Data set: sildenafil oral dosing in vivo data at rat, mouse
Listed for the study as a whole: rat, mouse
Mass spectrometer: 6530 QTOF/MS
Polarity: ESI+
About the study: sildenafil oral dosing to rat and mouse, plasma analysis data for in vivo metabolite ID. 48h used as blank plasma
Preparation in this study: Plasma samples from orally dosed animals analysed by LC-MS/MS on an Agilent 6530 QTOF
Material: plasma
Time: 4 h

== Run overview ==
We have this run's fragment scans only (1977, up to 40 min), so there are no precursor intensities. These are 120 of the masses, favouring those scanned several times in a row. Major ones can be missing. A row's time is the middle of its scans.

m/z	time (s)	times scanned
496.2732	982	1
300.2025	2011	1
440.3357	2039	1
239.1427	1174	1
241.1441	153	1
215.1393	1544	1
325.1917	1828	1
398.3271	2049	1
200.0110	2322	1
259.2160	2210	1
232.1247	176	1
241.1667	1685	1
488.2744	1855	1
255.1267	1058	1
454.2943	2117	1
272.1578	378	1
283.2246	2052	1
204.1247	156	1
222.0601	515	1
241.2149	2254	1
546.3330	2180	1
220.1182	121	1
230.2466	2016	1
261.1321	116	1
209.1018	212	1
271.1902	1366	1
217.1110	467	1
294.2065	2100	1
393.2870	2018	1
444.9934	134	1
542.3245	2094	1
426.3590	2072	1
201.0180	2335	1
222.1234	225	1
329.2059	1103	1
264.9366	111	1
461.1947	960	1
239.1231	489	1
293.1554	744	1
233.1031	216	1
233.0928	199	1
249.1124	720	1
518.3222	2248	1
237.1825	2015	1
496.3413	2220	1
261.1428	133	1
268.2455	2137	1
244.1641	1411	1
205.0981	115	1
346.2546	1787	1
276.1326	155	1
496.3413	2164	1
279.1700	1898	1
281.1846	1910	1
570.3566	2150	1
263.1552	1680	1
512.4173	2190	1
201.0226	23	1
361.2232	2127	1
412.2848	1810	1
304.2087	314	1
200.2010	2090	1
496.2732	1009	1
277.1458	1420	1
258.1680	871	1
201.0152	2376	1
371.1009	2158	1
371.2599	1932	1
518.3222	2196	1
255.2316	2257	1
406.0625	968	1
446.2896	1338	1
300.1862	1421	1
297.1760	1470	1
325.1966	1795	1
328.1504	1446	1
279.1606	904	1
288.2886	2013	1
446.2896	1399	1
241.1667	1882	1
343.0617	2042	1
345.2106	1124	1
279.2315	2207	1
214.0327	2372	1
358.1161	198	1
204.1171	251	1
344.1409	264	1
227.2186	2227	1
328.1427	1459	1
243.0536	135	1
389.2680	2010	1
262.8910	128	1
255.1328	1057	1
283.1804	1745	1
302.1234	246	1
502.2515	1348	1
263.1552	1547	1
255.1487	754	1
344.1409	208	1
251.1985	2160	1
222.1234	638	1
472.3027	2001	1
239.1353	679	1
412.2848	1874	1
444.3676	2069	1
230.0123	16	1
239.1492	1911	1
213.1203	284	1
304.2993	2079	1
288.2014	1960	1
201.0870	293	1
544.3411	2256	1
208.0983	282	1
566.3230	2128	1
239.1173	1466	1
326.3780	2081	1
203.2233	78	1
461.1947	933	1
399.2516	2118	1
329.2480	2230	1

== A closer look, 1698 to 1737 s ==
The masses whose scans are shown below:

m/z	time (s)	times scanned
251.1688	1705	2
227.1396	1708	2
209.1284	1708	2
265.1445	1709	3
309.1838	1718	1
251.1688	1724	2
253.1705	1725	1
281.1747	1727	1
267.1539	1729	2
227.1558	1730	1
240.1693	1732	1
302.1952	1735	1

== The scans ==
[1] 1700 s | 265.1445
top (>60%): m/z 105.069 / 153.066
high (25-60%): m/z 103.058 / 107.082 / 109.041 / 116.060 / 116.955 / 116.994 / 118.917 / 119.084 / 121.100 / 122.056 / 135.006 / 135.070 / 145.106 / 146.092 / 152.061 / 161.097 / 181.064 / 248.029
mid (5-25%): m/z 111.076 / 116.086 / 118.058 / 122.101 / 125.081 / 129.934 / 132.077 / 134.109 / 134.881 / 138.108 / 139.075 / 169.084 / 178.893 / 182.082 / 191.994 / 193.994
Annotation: Ion C15H21O4+, likely [M+H]+ of C15H20O4; structure open. Some main peaks are unassigned, so the spectrum may be mixed.

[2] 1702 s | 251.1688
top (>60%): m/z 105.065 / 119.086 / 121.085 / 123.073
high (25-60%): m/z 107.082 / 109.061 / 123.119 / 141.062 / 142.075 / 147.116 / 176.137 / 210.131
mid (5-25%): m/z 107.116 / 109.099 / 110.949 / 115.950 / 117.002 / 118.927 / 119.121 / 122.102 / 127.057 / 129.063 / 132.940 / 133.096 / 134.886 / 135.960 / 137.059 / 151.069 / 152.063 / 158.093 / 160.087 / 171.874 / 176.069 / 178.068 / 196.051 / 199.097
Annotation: Neutral losses: C2H5NO2 to 176.137. By mass alone: 133.096 C5H13N2O2+, 105.065 C3H9N2O2+.

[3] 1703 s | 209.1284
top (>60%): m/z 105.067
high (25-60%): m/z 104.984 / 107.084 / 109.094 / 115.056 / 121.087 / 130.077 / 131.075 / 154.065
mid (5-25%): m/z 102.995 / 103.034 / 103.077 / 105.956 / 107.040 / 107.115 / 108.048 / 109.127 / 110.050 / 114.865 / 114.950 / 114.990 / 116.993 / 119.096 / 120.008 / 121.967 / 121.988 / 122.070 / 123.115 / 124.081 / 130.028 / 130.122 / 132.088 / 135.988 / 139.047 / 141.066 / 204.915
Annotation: Tentative composition C11H17N2O2+. Some main peaks are unassigned, so the spectrum may be mixed.

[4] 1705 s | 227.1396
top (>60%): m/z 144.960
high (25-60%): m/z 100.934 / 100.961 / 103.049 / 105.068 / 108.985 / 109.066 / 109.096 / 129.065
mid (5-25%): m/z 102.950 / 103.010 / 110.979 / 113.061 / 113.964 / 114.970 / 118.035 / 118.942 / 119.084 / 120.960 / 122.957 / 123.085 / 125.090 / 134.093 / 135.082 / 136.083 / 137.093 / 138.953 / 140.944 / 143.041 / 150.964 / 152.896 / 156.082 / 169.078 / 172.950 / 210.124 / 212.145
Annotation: By mass alone: 113.061 C6H9O2+.

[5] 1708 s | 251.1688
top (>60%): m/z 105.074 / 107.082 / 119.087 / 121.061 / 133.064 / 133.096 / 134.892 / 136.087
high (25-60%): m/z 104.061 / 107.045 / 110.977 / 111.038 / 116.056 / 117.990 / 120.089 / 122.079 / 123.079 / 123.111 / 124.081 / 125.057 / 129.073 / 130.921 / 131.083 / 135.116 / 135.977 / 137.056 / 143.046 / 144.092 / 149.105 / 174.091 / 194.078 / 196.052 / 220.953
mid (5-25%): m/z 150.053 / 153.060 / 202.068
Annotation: By mass alone: 133.096 C5H13N2O2+.

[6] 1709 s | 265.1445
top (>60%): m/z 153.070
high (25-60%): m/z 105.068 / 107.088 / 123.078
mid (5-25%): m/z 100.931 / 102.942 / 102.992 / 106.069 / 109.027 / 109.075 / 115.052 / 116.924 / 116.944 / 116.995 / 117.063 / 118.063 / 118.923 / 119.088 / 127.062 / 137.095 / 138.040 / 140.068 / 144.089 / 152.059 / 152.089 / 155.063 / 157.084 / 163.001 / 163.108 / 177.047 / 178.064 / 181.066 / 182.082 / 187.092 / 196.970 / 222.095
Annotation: Ion C15H21O4+, likely [M+H]+ of C15H20O4; structure open. Some main peaks are unassigned, so the spectrum may be mixed.

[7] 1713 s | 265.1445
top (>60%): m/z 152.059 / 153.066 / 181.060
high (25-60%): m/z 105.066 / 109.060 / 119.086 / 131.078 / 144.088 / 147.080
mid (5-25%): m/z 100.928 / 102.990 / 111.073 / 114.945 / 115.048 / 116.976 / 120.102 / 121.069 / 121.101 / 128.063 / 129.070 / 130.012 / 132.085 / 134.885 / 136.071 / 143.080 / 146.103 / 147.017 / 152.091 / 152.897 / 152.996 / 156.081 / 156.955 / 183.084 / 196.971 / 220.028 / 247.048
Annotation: Ion C15H21O4+, likely [M+H]+ of C15H20O4; structure open. Some main peaks are unassigned, so the spectrum may be mixed.

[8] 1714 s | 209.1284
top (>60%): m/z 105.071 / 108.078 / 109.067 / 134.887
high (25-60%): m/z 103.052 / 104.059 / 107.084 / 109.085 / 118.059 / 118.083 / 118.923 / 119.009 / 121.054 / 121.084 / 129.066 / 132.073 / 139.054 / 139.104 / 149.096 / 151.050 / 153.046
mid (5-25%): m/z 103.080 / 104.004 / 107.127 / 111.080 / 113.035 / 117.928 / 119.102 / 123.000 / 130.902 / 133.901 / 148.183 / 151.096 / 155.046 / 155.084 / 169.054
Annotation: Tentative composition C11H17N2O2+. Some main peaks are unassigned, so the spectrum may be mixed.

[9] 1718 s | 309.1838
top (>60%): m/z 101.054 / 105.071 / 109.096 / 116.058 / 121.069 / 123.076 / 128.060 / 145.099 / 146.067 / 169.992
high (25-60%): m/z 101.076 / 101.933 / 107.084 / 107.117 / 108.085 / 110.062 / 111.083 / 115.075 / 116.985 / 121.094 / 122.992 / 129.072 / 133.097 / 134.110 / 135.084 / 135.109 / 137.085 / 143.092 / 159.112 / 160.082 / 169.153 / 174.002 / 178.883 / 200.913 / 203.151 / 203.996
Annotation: By mass alone: 133.097 C5H13N2O2+.

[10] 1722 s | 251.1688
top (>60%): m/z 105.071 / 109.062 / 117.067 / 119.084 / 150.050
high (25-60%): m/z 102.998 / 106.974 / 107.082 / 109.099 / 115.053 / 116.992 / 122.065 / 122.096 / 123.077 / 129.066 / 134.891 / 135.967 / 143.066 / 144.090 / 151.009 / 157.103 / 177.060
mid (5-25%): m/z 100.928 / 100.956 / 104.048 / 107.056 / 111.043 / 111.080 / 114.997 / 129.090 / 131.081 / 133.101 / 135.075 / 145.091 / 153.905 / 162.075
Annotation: By mass alone: 131.081 C5H11N2O2+.

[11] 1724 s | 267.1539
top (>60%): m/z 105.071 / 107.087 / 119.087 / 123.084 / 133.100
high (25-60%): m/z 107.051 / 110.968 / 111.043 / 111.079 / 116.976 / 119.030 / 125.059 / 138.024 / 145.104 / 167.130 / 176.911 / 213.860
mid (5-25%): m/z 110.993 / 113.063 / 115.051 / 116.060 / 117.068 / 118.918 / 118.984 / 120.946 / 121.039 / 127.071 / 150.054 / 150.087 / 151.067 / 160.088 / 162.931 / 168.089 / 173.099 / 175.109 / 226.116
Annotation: By mass alone: 105.071 C8H9+.

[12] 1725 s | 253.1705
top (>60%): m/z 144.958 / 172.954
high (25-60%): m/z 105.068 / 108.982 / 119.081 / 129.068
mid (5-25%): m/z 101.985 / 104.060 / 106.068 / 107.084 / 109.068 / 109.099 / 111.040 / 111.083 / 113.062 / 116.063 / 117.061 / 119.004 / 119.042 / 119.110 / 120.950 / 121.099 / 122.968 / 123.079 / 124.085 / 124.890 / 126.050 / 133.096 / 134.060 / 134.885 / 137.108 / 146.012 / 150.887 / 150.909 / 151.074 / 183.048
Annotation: Unknown.

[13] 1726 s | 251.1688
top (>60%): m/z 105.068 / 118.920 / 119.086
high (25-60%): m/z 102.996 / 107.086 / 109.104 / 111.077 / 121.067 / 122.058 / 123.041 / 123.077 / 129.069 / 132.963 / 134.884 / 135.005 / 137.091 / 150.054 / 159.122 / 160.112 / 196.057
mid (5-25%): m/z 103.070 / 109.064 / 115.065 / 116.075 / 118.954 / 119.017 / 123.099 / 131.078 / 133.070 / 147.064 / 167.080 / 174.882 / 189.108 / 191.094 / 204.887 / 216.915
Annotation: No annotation.

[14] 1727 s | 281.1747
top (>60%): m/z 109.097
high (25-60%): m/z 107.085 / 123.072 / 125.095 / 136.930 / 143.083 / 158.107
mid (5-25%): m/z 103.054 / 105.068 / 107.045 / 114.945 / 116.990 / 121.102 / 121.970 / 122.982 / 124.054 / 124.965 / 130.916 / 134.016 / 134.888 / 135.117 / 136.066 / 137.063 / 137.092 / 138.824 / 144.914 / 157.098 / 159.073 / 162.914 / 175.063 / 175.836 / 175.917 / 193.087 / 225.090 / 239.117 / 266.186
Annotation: Tentative composition C16H25O4+. Some main peaks are unassigned, so the spectrum may be mixed.

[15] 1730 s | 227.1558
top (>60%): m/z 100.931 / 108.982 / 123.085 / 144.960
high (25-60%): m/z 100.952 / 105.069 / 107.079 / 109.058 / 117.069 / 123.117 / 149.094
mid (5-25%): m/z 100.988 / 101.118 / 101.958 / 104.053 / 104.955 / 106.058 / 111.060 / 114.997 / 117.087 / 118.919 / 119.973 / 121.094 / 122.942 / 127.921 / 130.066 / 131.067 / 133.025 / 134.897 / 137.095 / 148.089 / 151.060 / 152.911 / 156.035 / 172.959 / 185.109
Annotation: Neutral losses: C3H6 to 185.109. By mass alone: 130.066 C9H8N+, 123.117 C9H15+.

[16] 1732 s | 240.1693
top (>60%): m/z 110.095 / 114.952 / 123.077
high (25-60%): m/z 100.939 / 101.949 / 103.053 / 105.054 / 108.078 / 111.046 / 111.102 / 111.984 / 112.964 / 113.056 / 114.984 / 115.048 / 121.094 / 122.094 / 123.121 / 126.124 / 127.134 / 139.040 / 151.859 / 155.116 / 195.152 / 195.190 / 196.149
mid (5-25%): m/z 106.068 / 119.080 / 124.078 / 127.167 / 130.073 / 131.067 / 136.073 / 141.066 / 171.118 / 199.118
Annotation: Unassigned.

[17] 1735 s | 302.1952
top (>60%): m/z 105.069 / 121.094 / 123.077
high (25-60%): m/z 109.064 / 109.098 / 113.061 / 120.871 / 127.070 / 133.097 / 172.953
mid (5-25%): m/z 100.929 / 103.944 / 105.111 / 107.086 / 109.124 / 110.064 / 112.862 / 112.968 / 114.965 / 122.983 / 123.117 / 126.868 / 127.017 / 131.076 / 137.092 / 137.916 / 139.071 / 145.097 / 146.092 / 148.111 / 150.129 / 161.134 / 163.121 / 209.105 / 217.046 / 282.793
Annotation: Tentative composition C15H28NO5+. The call may need more than this one scan. Some main peaks are unassigned, so the spectrum may be mixed.

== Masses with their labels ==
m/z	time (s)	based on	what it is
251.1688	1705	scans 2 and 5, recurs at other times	unknown (perhaps background, or a peak's tail)
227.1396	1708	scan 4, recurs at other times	unknown (perhaps background, or a peak's tail)
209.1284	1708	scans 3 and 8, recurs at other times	tentatively C11H17N2O2+ (the spectrum may be mixed) (perhaps background, or a peak's tail)
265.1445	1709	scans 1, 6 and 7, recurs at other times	probably C15H20O4 [M+H]+ (the spectrum may be mixed) (perhaps background, or a peak's tail)
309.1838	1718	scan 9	unknown
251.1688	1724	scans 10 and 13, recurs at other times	unknown (perhaps background, or a peak's tail)
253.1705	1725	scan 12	unknown
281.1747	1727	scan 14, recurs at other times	tentatively C16H25O4+ (the spectrum may be mixed) (perhaps background, or a peak's tail)
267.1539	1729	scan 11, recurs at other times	unknown (perhaps background, or a peak's tail)
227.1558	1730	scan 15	unknown
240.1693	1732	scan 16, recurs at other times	unknown (perhaps background, or a peak's tail)
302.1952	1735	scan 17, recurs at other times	tentatively C15H28NO5+ (the spectrum may be mixed) (perhaps background, or a peak's tail)